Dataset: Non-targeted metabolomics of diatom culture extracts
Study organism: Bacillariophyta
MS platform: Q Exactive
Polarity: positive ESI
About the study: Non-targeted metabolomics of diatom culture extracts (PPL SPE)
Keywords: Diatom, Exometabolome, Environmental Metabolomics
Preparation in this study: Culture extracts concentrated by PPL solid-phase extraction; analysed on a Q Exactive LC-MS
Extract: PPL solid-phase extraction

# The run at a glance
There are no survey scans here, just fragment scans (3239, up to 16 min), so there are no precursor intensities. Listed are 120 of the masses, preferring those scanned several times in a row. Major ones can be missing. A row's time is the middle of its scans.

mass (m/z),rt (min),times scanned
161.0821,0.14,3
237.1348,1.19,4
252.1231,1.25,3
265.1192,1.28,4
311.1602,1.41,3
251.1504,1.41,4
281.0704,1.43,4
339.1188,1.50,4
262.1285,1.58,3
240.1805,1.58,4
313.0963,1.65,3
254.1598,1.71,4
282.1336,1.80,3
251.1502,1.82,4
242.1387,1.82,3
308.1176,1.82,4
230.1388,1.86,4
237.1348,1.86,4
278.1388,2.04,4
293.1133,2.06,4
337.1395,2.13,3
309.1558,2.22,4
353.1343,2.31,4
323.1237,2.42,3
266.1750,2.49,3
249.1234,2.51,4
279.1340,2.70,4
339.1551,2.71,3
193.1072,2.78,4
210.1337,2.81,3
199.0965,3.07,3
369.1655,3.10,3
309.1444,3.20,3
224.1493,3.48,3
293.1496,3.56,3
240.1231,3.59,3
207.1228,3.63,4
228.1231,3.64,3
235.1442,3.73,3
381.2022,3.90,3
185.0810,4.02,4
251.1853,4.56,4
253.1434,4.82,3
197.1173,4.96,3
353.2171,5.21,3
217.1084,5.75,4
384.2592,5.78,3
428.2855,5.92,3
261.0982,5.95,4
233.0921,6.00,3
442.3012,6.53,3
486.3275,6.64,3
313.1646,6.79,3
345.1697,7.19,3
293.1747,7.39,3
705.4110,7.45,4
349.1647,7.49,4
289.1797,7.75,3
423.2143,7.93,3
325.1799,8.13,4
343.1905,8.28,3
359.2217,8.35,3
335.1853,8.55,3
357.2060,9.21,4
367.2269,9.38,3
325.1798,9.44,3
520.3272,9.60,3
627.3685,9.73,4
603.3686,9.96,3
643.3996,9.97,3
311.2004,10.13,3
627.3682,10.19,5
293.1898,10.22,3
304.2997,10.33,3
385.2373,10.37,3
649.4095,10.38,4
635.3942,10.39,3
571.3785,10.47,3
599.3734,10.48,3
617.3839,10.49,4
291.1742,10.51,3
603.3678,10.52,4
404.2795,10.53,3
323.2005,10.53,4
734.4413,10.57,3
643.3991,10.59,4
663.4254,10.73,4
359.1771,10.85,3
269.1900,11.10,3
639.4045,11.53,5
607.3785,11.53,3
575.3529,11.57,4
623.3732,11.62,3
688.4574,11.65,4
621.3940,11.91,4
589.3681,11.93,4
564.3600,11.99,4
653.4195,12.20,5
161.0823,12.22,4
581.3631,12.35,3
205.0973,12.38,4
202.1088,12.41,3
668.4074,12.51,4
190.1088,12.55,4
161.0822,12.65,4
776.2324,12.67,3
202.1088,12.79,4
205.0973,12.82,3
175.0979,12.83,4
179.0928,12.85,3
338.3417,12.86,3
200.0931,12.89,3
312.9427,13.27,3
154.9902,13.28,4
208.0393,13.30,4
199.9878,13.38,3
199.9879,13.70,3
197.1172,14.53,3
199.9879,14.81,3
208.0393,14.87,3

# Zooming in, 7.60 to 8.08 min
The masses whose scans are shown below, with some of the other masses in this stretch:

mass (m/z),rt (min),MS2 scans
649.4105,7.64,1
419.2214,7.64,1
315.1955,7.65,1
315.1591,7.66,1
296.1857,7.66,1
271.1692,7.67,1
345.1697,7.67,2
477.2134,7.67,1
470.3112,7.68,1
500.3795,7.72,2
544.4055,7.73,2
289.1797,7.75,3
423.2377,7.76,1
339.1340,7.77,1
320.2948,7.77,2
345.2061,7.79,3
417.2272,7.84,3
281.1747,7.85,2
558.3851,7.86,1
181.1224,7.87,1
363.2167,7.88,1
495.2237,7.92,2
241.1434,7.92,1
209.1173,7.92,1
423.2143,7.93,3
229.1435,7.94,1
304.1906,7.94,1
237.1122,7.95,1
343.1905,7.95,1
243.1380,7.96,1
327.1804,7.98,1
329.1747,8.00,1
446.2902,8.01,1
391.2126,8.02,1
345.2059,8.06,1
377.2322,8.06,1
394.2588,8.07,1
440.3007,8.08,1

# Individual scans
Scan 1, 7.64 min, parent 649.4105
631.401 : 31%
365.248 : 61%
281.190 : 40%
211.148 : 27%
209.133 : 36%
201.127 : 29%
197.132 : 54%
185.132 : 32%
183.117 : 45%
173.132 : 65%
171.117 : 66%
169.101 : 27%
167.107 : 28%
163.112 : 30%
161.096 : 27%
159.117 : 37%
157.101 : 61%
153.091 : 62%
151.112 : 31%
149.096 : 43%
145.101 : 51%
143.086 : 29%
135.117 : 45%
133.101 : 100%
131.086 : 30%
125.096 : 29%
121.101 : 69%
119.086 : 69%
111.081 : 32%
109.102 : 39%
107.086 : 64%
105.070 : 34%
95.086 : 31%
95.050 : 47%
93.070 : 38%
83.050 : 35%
Assigned product ions: 171.117 C13H15+, 119.086 C9H11+. Ion C40H57O7+, likely [M+H]+ of C40H56O7; structure open.

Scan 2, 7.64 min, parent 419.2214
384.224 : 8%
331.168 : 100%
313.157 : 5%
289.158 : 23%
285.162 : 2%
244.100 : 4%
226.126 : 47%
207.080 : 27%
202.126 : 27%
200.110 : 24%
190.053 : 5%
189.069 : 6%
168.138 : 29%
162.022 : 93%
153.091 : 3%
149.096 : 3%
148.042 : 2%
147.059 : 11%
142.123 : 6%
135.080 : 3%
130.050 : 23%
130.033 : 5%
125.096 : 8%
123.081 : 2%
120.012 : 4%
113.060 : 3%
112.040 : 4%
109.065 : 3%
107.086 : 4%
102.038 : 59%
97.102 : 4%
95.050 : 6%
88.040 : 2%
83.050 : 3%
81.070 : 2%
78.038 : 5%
Formula candidates: C19H35N2O6S+, score 0.56. The first would be C19H34N2O6S as [M+H]+. Under C19H35N2O6S+: assigned ions: 331.168 C15H27N2O4S+, 226.126 C12H20NOS+, 162.022 C5H8NO3S+, 102.038 C4H8NS+. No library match.

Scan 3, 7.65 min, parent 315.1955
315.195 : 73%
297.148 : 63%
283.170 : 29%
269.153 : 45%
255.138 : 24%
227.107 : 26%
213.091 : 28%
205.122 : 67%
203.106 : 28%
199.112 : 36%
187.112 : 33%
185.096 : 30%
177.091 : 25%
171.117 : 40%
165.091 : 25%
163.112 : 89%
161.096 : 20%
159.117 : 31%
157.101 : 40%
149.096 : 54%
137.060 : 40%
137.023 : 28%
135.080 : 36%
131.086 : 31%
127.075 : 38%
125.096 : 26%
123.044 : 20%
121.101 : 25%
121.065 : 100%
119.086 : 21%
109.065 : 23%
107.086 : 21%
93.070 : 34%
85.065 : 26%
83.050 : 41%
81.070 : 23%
Assigned ions: 269.153 C18H21O2+, 205.122 C13H17O2+, 163.112 C11H15O+, 121.065 C8H9O+. The ion is C20H27O3+.

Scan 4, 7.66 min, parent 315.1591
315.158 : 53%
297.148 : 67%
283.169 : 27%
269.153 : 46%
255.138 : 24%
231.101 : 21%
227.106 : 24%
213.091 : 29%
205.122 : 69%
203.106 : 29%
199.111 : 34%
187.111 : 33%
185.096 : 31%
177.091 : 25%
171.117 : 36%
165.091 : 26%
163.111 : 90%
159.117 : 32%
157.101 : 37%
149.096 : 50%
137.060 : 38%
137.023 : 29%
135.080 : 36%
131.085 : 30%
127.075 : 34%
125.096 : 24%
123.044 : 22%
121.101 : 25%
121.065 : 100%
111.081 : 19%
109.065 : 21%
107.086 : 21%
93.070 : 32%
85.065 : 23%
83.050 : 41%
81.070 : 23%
Assigned ions: 163.111 C11H15O+, 121.065 C8H9O+. The ion is C19H23O4+.

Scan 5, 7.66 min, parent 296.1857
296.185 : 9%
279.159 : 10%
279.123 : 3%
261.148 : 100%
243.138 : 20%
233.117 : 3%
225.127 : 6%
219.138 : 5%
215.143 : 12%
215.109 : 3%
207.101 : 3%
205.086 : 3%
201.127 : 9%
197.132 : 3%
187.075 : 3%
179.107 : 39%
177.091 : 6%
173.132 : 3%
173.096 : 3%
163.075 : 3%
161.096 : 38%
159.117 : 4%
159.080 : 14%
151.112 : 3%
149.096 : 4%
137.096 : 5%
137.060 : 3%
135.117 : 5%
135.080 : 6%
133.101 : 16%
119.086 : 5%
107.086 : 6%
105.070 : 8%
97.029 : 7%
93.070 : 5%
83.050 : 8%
Assigned ions: 261.148 C16H21O3+, 243.138 C16H19O2+, 215.143 C15H19O+, 179.107 C11H15O2+, 161.096 C11H13O+, 159.080 C11H11O+. The ion is C16H26NO4+.

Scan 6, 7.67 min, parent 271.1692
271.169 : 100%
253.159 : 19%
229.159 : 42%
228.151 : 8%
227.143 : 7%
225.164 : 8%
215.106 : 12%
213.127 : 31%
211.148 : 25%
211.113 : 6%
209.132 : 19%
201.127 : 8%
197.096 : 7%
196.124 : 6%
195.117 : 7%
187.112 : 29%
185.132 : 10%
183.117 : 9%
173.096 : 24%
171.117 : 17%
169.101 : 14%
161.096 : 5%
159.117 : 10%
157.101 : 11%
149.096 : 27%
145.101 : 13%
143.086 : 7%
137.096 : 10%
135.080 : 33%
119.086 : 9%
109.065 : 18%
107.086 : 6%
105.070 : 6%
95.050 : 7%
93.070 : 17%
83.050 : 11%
Assigned product ions: 229.159 C16H21O+, 213.127 C15H17O+. The ion is C18H23O2+.

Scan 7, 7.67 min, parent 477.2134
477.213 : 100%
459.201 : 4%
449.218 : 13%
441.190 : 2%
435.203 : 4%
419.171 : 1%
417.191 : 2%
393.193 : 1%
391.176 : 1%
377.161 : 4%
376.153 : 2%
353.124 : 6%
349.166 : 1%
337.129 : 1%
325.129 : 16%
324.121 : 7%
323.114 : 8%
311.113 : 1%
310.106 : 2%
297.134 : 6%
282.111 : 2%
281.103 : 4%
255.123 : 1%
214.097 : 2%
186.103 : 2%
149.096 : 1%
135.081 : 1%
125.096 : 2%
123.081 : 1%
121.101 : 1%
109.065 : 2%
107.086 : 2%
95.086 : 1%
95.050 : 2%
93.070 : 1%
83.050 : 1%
Losses from the precursor: CO to 449.218, C2H2O to 435.203. Fragments: 449.218 C25H29N4O4+, 325.129 C17H17N4O3+. Ion C26H29N4O5+, likely [M+H]+ of C26H28N4O5; structure open.

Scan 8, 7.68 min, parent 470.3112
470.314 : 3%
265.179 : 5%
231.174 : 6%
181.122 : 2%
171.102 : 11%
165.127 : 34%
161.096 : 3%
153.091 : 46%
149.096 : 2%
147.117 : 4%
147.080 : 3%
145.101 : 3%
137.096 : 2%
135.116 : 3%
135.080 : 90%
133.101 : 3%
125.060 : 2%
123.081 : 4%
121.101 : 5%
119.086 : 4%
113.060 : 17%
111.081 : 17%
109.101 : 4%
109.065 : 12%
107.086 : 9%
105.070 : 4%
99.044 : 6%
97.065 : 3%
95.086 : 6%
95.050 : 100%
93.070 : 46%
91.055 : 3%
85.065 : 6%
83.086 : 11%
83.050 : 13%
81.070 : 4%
Fragments: 95.050 C6H7O+, 93.070 C7H9+. Ion C25H44NO7+, likely [M+NH4]+ of C25H40O7; structure open.

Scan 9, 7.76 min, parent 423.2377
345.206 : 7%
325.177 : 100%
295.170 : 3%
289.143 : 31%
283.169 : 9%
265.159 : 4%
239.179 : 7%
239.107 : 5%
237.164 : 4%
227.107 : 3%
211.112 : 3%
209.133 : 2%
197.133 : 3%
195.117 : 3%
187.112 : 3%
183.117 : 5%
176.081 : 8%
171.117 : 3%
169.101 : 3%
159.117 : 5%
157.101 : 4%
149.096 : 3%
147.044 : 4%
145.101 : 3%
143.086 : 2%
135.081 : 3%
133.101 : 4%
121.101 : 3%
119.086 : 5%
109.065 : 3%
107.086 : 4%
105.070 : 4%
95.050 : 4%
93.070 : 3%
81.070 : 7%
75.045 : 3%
Assigned product ions: 345.206 C21H29O4+, 289.143 C17H21O4+, 239.179 C18H23+, 183.117 C14H15+, 119.086 C9H11+, 81.070 C6H9+. Ion formula probably C23H35O7+.

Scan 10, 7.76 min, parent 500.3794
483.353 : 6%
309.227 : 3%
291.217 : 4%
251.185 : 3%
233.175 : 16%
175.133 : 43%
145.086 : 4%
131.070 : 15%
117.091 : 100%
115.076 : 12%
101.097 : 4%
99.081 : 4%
Fragment formulas: 233.175 C12H25O4+, 175.133 C9H19O3+, 117.091 C6H13O2+. [M+NH4]+ of C24H50O9, probably PPG (8), CC(O)COC(C)COC(C)COC(C)COC(C)COC(C)COC(C)COC(C)CO. Class: Organooxygen compounds.
Possible structures for C24H50O9 [M+NH4]+ (probability):
PPG (8), CC(O)COC(C)COC(C)COC(C)COC(C)COC(C)COC(C)COC(C)CO (77%)
OCCCOCCCOCCCOCCCOCCCOCCCOCCCOCCCO (5%)
CC(O)COC(C)COC(C)COC(C)COCC(C)OCC(C)OCC(C)OCC(C)O (4%)
not listed (14%)

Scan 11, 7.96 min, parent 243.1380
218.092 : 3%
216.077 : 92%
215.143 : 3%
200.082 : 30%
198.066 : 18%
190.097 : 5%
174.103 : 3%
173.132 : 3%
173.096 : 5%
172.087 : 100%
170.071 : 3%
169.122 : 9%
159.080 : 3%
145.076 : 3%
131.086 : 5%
Ion formula probably C16H19O2+. Another ion of the same compound would help confirm this.

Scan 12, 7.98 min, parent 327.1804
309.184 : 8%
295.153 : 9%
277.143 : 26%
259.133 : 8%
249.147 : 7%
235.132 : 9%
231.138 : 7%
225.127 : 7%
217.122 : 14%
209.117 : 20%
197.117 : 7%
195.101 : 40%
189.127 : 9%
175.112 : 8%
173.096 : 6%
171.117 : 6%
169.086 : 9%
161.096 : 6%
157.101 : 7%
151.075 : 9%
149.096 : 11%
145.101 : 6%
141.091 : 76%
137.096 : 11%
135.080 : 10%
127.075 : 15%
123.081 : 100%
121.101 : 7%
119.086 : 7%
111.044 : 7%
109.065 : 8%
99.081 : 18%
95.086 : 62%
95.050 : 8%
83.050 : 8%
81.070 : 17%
Assigned product ions: 277.143 C16H21O4+, 209.117 C12H17O3+, 195.101 C11H15O3+, 141.091 C8H13O2+, 99.081 C6H11O+, 95.086 C7H11+. Ion C17H27O6+, likely [M+H]+ of C17H26O6; structure open.

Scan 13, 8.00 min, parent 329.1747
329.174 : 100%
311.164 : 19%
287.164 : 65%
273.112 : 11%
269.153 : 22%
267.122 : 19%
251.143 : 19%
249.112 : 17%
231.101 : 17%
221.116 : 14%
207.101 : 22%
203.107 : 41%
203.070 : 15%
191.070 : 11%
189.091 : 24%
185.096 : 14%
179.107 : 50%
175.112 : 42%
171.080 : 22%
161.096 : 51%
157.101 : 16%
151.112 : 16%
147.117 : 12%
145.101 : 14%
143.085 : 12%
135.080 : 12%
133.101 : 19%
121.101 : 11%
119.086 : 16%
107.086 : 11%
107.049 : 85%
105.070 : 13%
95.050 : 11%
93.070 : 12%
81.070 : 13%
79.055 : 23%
Fragment formulas: 287.164 C18H23O3+, 203.107 C13H15O2+, 179.107 C11H15O2+, 175.112 C12H15O+, 161.096 C11H13O+, 107.049 C7H7O+. The ion is C20H25O4+.

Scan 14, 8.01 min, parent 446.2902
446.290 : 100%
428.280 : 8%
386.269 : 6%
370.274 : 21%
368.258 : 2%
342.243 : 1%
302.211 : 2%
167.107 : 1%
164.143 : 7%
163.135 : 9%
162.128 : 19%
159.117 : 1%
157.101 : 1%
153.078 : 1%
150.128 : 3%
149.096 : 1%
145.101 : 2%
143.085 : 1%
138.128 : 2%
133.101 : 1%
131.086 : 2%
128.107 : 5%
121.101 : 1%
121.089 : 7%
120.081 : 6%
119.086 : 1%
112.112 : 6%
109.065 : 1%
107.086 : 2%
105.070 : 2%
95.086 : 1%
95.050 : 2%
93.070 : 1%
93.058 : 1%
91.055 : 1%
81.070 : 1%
Fragment formulas: 428.280 C26H38NO4+, 370.274 C24H36NO2+, 164.143 C11H18N+, 162.128 C11H16N+, 120.081 C8H10N+, 112.112 C7H14N+. The ion is C26H40NO5+.

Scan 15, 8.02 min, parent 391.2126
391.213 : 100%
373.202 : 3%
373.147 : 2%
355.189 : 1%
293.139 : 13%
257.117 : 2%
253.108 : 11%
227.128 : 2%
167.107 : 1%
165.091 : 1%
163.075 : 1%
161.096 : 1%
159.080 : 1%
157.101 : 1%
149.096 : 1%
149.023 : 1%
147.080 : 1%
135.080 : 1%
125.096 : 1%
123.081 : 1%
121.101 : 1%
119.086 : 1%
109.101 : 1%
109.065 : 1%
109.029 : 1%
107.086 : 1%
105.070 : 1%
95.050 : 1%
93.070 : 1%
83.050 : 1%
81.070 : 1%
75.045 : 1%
Losses from the precursor: H2O to 373.202. Fragments with one fitting formula: 157.101 C12H13+, 125.096 C8H13O+, 109.101 C8H13+, 109.065 C7H9O+, 95.050 C6H7O+. Formula: undetermined. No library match.

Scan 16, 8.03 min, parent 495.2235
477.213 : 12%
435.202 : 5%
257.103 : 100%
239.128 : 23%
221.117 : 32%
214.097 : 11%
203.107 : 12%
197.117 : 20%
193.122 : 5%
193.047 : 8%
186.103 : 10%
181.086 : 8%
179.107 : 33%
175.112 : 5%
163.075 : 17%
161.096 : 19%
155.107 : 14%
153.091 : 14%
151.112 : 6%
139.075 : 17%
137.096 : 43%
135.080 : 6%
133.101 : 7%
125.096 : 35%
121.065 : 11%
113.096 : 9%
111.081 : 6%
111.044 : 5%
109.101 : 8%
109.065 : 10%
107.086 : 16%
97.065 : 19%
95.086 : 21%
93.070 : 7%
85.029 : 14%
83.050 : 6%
Losses from the precursor: H2O to 477.213. Fragments with one fitting formula: 139.075 C8H11O2+, 137.096 C9H13O+, 125.096 C8H13O+, 97.065 C6H9O+, 95.086 C7H11+. Formula candidates: C26H31N4O6+, score 0.32. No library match.

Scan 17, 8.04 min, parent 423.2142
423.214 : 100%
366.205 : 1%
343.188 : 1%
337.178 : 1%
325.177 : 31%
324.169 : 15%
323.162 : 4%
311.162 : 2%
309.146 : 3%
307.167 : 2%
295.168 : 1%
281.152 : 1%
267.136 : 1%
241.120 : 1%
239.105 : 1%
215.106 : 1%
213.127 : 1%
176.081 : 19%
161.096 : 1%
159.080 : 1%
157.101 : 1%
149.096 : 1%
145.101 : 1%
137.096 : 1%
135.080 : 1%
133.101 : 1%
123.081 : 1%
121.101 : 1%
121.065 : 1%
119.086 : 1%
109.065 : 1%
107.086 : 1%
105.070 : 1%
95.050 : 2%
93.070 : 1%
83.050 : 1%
Fragments: 325.177 C19H26NaO3+, 323.162 C19H24NaO3+, 309.146 C18H22NaO3+. Ion C24H32NaO5+, likely [M+Na]+ of C24H32O5; structure open.

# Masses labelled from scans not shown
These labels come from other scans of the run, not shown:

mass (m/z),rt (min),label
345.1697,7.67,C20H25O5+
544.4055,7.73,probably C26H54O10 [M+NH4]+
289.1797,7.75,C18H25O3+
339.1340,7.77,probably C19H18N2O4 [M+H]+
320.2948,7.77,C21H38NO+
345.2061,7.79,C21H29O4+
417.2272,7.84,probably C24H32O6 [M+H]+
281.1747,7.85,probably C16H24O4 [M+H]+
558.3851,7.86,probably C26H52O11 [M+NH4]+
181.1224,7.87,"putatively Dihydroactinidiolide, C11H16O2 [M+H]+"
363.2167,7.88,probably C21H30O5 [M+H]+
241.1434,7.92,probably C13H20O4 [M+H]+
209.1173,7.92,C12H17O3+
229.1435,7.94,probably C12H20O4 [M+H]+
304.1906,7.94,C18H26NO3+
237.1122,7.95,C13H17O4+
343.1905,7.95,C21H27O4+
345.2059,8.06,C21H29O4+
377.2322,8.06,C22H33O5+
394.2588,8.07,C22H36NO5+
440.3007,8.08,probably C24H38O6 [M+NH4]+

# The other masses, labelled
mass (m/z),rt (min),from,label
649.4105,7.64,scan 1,probably C40H56O7 [M+H]+
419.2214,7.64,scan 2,unknown
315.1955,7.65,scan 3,C20H27O3+
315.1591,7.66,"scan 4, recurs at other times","C19H23O4+ (perhaps background, or a peak's tail)"
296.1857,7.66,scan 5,C16H26NO4+
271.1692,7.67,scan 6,C18H23O2+
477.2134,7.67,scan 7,probably C26H28N4O5 [M+H]+
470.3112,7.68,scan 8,probably C25H40O7 [M+NH4]+
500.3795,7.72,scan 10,"likely PPG (8), C24H50O9 [M+NH4]+, usually a lab contaminant"
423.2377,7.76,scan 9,tentatively C23H35O7+
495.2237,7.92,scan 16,unknown
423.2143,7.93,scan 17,probably C24H32O5 [M+Na]+
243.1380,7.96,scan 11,tentatively C16H19O2+
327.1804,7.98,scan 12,probably C17H26O6 [M+H]+
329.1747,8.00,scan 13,C20H25O4+
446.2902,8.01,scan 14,C26H40NO5+
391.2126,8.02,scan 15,unknown